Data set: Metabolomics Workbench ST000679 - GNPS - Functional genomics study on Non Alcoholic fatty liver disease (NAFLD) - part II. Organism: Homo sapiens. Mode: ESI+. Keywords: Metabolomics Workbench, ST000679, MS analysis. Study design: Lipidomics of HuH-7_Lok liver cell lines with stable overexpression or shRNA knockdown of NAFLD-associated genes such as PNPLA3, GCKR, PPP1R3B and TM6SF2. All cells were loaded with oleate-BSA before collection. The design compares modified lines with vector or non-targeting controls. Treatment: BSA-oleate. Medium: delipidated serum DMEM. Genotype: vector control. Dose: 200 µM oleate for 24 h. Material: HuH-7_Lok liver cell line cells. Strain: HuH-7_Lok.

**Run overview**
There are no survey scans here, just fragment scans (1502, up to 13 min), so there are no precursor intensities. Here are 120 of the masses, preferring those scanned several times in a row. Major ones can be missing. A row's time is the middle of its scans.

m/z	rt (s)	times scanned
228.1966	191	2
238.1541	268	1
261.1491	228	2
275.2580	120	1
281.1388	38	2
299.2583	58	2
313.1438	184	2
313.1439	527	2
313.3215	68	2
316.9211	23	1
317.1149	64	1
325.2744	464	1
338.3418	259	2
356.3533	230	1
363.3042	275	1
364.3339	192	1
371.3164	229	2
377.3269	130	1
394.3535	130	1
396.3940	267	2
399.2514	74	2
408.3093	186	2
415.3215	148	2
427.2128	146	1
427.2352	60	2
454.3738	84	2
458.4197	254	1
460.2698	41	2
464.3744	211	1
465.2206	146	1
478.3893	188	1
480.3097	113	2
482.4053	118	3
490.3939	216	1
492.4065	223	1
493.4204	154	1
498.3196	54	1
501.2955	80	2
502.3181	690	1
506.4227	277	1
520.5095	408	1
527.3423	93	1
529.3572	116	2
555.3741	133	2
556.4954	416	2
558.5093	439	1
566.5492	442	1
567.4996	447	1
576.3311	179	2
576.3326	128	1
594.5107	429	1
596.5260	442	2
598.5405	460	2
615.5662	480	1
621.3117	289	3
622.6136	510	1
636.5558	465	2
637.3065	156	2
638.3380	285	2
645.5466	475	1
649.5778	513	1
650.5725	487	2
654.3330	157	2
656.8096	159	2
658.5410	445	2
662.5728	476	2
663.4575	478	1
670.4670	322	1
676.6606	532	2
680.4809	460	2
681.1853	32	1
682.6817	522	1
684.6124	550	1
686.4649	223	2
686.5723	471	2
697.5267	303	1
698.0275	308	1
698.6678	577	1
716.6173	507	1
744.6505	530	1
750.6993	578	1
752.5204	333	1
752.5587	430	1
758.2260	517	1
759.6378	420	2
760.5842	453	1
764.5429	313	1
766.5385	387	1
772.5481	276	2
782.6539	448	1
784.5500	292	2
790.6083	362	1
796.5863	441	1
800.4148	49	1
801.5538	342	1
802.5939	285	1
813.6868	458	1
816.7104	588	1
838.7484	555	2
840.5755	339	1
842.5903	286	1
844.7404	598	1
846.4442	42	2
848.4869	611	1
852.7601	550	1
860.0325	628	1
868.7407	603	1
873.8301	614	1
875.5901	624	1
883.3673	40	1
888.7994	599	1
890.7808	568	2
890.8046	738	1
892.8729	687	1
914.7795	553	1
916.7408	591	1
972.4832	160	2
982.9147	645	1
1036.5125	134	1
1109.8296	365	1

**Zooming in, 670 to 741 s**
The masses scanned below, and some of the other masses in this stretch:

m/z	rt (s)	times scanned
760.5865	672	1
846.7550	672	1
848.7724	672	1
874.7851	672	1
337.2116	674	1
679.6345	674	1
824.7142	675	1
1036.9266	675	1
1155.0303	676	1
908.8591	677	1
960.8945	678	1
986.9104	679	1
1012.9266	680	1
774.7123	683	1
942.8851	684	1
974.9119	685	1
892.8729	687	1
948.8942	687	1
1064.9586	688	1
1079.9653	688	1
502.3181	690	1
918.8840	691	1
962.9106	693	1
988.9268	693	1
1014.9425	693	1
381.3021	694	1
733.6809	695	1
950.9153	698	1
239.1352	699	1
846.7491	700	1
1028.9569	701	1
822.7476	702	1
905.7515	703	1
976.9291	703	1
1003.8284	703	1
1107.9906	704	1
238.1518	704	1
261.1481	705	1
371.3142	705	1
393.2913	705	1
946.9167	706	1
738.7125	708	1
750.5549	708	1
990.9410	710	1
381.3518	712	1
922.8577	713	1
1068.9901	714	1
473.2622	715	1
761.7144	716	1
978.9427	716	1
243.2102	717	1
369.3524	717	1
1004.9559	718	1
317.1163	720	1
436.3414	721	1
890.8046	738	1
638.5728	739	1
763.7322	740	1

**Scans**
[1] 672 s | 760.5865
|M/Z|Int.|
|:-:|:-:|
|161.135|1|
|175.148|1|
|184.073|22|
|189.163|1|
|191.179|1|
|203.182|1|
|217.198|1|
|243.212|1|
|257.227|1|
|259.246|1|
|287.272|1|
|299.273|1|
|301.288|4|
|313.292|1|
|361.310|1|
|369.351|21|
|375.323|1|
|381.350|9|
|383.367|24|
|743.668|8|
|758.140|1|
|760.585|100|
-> Lipid: PC 34:1 (C42H82NO8P, [M+H]+).
Peak assignments:
- 184.073 = C5H15NO4P+
- 189.163 = C14H21+
- 287.272 = C21H35+
- 299.273 = C22H35+
- 301.288 = C22H37+
- 369.351 = C27H45+
- 381.350 = C28H45+
- 383.367 = C28H47+
- 760.585 = C42H83NO8P+ precursor

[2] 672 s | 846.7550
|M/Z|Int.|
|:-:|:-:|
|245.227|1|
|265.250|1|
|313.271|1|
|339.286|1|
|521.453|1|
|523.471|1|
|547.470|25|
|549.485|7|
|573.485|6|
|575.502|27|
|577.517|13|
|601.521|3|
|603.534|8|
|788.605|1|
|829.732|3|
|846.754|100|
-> Level 3: TG 50:3 | C53H96O6 | [M+NH4]+.
Peak assignments:
- 547.470 = C35H63O4+
- 549.485 = C35H65O4+
- 573.485 = C37H65O4+
- 575.502 = C37H67O4+
- 577.517 = C37H69O4+
- 601.521 = C39H69O4+
- 603.534 = C39H71O4+
- 829.732 = C53H97O6+
- 846.754 = C53H100NO6+ precursor

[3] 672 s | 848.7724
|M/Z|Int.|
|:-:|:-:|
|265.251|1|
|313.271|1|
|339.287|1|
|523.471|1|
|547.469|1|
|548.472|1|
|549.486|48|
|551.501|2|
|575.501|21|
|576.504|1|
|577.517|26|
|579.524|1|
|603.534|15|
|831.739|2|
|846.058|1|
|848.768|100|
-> Lipid: TG 50:2 (C53H98O6, [M+NH4]+). Only the total of carbons and double bonds is known.
Peak assignments:
- 549.486 = C35H65O4+
- 575.501 = C37H67O4+
- 577.517 = C37H69O4+
- 603.534 = C39H71O4+
- 831.739 = C53H99O6+
- 848.768 = C53H102NO6+ precursor

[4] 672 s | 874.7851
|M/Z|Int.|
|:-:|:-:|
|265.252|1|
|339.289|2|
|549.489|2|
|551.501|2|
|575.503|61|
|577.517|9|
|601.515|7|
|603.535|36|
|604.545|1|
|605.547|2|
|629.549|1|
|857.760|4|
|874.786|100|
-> triacylglycerol; TG 52:3; C55H100O6; [M+NH4]+.
Peak assignments:
- 575.503 = C37H67O4+
- 577.517 = C37H69O4+
- 601.515 = C39H69O4+
- 603.535 = C39H71O4+
- 857.760 = C55H101O6+
- 874.786 = C55H104NO6+ precursor

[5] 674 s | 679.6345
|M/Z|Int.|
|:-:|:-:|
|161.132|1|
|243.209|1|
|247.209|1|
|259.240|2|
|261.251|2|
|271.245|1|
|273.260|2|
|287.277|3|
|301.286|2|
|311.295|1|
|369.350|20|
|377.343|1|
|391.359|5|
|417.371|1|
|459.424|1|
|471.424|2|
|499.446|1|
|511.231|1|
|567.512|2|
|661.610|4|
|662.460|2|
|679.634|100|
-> Formula candidates: C42H83N2O4+, score 0.26.

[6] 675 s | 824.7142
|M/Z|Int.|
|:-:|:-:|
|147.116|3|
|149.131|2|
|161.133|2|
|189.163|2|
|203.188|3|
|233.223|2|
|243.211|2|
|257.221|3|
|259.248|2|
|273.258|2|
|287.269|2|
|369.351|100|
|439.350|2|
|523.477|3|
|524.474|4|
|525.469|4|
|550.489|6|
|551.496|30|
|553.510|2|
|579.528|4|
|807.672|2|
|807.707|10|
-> Tentative composition C53H94NO5+. Confidence 0.53.
Peak assignments:
- 369.351 = C27H45+

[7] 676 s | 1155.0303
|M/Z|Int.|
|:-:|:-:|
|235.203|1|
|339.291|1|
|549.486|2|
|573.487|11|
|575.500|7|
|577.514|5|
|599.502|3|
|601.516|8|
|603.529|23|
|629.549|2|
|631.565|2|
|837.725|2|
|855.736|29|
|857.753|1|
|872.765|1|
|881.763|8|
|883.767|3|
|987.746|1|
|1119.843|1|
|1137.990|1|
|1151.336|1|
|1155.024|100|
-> The ion is C73H136NO8+.

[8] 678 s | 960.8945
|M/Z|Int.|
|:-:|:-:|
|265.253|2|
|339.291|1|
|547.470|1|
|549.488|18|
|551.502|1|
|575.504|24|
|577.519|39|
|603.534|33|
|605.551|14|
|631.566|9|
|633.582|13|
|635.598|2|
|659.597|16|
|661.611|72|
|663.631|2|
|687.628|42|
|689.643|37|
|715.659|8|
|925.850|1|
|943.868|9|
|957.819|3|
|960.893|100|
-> Level 3: TG 58:2 | C61H114O6 | [M+NH4]+.
Peak assignments:
- 549.488 = C35H65O4+
- 575.504 = C37H67O4+
- 577.519 = C37H69O4+
- 603.534 = C39H71O4+
- 605.551 = C39H73O4+
- 631.566 = C41H75O4+
- 633.582 = C41H77O4+
- 659.597 = C43H79O4+
- 661.611 = C43H81O4+
- 687.628 = C45H83O4+
- 689.643 = C45H85O4+
- 715.659 = C47H87O4+
- 943.868 = C61H115O6+
- 960.893 = C61H118NO6+ precursor

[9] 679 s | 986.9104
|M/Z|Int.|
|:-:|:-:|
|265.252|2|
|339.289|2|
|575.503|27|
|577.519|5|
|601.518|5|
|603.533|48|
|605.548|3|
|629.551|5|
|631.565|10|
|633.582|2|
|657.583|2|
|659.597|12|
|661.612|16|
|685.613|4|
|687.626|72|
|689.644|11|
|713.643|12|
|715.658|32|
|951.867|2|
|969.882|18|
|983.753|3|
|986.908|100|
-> triacylglycerol; TG 60:3; C63H116O6; [M+NH4]+. Only the total of carbons and double bonds is known.
Peak assignments:
- 575.503 = C37H67O4+
- 577.519 = C37H69O4+
- 601.518 = C39H69O4+
- 603.533 = C39H71O4+
- 629.551 = C41H73O4+
- 631.565 = C41H75O4+
- 659.597 = C43H79O4+
- 661.612 = C43H81O4+
- 685.613 = C45H81O4+
- 687.626 = C45H83O4+
- 689.644 = C45H85O4+
- 713.643 = C47H85O4+
- 715.658 = C47H87O4+
- 969.882 = C63H117O6+
- 986.908 = C63H120NO6+ precursor

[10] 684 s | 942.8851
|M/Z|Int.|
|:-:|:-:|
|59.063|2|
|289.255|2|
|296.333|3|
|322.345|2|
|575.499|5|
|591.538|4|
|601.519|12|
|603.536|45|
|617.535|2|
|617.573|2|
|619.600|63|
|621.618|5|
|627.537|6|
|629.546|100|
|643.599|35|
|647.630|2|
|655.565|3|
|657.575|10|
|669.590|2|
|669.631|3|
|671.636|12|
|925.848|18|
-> Likely formula C61H112O5 ([M+NH4]+, ion C61H116NO5+). Confidence 0.81. Class: Glycerolipids.
Peak assignments:
- 601.519 = C39H69O4+
- 603.536 = C39H71O4+
- 619.600 = C41H79O3+
- 621.618 = C41H81O3+
- 629.546 = C41H73O4+
- 643.599 = C43H79O3+
- 671.636 = C45H83O3+

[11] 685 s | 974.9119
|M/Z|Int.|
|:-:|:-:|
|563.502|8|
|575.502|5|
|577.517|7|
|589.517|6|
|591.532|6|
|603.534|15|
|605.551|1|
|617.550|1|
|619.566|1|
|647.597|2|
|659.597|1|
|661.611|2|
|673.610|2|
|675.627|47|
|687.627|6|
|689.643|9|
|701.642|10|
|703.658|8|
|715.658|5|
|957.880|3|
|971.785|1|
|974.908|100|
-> Level 3: TG 59:2 | C62H116O6 | [M+NH4]+.
Peak assignments:
- 563.502 = C36H67O4+
- 575.502 = C37H67O4+
- 577.517 = C37H69O4+
- 589.517 = C38H69O4+
- 591.532 = C38H71O4+
- 603.534 = C39H71O4+
- 675.627 = C44H83O4+
- 687.627 = C45H83O4+
- 689.643 = C45H85O4+
- 701.642 = C46H85O4+
- 703.658 = C46H87O4+
- 715.658 = C47H87O4+
- 957.880 = C62H117O6+
- 974.908 = C62H120NO6+ precursor

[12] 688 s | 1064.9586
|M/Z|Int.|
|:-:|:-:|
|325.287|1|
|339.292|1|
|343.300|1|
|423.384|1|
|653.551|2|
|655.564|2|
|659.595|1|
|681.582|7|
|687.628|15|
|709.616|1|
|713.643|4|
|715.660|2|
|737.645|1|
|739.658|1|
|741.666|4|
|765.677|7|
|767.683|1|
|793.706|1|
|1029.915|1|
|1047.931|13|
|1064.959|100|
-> Tentative composition C69H126NO6+. Confidence 0.88. Class: Glycerolipids.
Peak assignments:
- 343.300 = C24H39O+
- 423.384 = C27H51O3+
- 653.551 = C43H73O4+
- 655.564 = C43H75O4+
- 681.582 = C45H77O4+
- 687.628 = C45H83O4+
- 709.616 = C47H81O4+
- 713.643 = C47H85O4+
- 715.660 = C47H87O4+
- 737.645 = C49H85O4+
- 739.658 = C49H87O4+
- 741.666 = C48H87NO4+•
- 765.677 = C51H89O4+
- 793.706 = C53H93O4+
- 1029.915 = C69H121O5+
- 1047.931 = C69H123O6+
- 1064.959 = C69H126NO6+ precursor

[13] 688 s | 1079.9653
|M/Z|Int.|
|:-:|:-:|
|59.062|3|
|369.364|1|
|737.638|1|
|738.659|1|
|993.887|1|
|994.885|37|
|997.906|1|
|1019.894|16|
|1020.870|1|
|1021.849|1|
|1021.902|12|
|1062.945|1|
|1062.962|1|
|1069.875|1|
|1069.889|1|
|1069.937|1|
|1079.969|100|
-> Tentative composition C69H127N2O6+. This ion alone may not settle the call. Confidence 0.71.
Peak assignments:
- 994.885 = C64H116NO6+
- 1019.894 = C67H119O6+
- 1021.902 = C66H119NO6+•
- 1079.969 = C69H127N2O6+ precursor

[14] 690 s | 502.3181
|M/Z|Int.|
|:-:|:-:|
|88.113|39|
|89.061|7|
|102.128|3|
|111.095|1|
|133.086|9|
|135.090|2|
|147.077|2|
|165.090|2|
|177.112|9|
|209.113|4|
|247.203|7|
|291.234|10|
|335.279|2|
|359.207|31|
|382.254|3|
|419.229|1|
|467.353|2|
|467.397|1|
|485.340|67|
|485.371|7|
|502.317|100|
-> By mass alone: 89.061 C4H9O2+, 88.113 C5H14N+.

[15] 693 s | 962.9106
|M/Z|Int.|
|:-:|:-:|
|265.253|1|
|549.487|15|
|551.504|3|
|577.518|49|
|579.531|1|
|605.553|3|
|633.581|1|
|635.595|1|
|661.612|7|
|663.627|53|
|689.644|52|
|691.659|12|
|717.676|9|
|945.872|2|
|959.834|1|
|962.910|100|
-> Lipid: TG 58:1 (C61H116O6, [M+NH4]+).
Peak assignments:
- 549.487 = C35H65O4+
- 551.504 = C35H67O4+
- 577.518 = C37H69O4+
- 605.553 = C39H73O4+
- 661.612 = C43H81O4+
- 663.627 = C43H83O4+
- 689.644 = C45H85O4+
- 691.659 = C45H87O4+
- 717.676 = C47H89O4+
- 962.910 = C61H120NO6+ precursor

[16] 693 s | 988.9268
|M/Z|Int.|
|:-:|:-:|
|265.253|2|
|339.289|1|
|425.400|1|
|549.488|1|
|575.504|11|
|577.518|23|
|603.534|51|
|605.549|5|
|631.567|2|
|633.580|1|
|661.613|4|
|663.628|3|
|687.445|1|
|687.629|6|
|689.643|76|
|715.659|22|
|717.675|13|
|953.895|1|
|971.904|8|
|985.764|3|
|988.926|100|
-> Lipid: TG 60:2 (C63H118O6, [M+NH4]+).
Peak assignments:
- 575.504 = C37H67O4+
- 577.518 = C37H69O4+
- 603.534 = C39H71O4+
- 605.549 = C39H73O4+
- 661.613 = C43H81O4+
- 687.629 = C45H83O4+
- 689.643 = C45H85O4+
- 715.659 = C47H87O4+
- 717.675 = C47H89O4+
- 971.904 = C63H119O6+
- 988.926 = C63H122NO6+ precursor

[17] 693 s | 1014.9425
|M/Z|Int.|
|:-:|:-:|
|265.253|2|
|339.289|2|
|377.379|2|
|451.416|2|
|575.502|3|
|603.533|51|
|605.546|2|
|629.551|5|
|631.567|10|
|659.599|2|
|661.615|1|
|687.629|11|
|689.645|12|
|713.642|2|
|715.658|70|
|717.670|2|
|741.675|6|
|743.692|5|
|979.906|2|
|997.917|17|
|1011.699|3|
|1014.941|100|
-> [M+NH4]+ of TG 62:3, C65H120O6 (rule-based lipid annotation). Only the total of carbons and double bonds is known.
Peak assignments:
- 603.533 = C39H71O4+
- 629.551 = C41H73O4+
- 631.567 = C41H75O4+
- 687.629 = C45H83O4+
- 689.645 = C45H85O4+
- 715.658 = C47H87O4+
- 741.675 = C49H89O4+
- 743.692 = C49H91O4+
- 997.917 = C65H121O6+
- 1014.941 = C65H124NO6+ precursor

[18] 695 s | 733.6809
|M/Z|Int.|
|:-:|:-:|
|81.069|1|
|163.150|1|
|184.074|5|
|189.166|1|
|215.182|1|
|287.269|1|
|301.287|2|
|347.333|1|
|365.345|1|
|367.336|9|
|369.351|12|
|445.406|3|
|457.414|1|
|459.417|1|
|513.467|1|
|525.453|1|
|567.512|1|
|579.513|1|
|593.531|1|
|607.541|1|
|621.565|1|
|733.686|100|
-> Formula candidates: C46H89N2O4+, score 0.66. Assuming C46H89N2O4+: peaks explained: 607.541 C37H71N2O4+, 579.513 C35H67N2O4+, 567.512 C34H67N2O4+, 445.406 C30H53O2+, 369.351 C27H45+, 367.336 C27H43+, 347.333 C24H43O+, 301.287 C22H37+, 287.269 C16H35N2O2+, 81.069 C6H9+.

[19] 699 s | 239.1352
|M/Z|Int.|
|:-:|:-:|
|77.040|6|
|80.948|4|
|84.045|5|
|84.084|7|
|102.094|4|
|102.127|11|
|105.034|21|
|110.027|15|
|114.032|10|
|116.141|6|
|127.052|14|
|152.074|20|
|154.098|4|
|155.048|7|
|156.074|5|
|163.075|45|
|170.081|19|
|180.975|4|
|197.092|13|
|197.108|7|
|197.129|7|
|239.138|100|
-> By mass alone: 102.127 C6H16N+.

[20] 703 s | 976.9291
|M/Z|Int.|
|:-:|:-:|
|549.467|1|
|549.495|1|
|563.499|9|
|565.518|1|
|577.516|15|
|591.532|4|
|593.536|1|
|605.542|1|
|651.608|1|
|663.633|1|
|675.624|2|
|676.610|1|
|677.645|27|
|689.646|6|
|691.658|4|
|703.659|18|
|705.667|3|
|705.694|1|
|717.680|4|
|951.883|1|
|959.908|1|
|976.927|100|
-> Lipid: TG 59:1 (C62H118O6, [M+NH4]+).
Peak assignments:
- 577.516 = C37H69O4+
- 591.532 = C38H71O4+
- 675.624 = C44H83O4+
- 677.645 = C44H85O4+
- 689.646 = C45H85O4+
- 691.658 = C45H87O4+
- 703.659 = C46H87O4+
- 976.927 = C62H122NO6+ precursor

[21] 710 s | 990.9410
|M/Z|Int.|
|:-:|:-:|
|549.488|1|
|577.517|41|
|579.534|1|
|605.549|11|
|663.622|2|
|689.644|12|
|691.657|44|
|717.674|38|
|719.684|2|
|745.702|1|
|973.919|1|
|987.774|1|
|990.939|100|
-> [M+NH4]+ of TG 60:1, C63H120O6 (rule-based lipid annotation).
Peak assignments:
- 577.517 = C37H69O4+
- 605.549 = C39H73O4+
- 689.644 = C45H85O4+
- 691.657 = C45H87O4+
- 717.674 = C47H89O4+
- 990.939 = C63H124NO6+ precursor

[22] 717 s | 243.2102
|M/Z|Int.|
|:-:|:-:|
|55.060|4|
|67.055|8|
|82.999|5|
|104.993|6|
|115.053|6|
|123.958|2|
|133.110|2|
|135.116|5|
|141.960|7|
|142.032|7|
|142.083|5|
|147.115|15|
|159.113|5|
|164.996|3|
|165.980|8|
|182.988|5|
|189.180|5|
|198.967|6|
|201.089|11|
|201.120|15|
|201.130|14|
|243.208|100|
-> By mass alone: 135.116 C10H15+, 67.055 C5H7+.

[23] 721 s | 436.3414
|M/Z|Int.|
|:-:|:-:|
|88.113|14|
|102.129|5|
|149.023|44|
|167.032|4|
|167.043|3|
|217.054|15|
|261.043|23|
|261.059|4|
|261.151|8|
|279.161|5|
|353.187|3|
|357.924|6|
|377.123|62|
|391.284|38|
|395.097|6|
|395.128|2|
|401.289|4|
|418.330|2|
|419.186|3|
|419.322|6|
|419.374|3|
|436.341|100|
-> Precursor loses C2H7N to 391.284. By mass alone: 88.113 C5H14N+.

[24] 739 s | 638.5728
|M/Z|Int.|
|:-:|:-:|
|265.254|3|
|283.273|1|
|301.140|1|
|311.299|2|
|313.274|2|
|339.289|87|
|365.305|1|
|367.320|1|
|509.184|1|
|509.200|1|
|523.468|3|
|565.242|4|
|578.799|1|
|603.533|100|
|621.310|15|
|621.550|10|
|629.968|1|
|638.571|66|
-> DG 18:1_18:1, C39H72O5, [M+NH4]+; diacylglycerol by its class-specific fragments.
Peak assignments:
- 339.289 = C21H39O3+
- 603.533 = C39H71O4+
- 638.571 = C39H76NO5+ precursor

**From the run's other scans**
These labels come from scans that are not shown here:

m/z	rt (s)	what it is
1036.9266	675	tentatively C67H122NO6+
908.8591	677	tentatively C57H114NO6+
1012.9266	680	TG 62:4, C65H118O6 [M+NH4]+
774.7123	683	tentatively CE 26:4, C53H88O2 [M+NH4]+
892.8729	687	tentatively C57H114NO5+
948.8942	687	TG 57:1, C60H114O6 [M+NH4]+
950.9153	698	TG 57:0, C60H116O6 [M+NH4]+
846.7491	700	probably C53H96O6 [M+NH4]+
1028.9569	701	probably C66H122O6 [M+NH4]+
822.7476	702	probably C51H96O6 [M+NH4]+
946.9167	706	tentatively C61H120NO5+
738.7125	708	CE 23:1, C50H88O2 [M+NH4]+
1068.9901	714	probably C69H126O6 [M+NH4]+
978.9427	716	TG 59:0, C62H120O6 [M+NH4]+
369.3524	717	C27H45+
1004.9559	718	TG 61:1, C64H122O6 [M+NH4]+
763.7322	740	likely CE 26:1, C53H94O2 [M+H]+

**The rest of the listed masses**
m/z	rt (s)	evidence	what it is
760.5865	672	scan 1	PC 34:1, C42H82NO8P [M+H]+
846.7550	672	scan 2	TG 50:3, C53H96O6 [M+NH4]+
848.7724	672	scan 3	TG 50:2, C53H98O6 [M+NH4]+
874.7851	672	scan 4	TG 52:3, C55H100O6 [M+NH4]+
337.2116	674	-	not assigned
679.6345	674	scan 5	not assigned
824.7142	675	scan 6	tentatively C53H94NO5+
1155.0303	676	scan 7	probably C73H136NO8+
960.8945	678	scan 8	TG 58:2, C61H114O6 [M+NH4]+
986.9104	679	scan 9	TG 60:3, C63H116O6 [M+NH4]+
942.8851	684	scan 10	probably C61H112O5 [M+NH4]+
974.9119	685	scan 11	TG 59:2, C62H116O6 [M+NH4]+
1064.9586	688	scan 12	tentatively C69H126NO6+
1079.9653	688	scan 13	tentatively C69H127N2O6+
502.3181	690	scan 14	not assigned
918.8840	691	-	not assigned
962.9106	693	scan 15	TG 58:1, C61H116O6 [M+NH4]+
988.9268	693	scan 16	TG 60:2, C63H118O6 [M+NH4]+
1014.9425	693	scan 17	TG 62:3, C65H120O6 [M+NH4]+
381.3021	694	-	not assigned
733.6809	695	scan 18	not assigned
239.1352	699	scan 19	not assigned
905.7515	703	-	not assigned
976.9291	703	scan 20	TG 59:1, C62H118O6 [M+NH4]+
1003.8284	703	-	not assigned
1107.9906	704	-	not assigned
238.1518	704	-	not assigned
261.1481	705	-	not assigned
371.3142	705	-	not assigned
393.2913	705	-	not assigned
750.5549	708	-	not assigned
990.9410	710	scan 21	TG 60:1, C63H120O6 [M+NH4]+
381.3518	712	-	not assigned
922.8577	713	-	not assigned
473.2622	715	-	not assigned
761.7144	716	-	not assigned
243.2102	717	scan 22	not assigned
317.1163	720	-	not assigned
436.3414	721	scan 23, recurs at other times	not assigned (perhaps background, or a peak's tail)
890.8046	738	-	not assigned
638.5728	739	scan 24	DG 18:1_18:1, C39H72O5 [M+NH4]+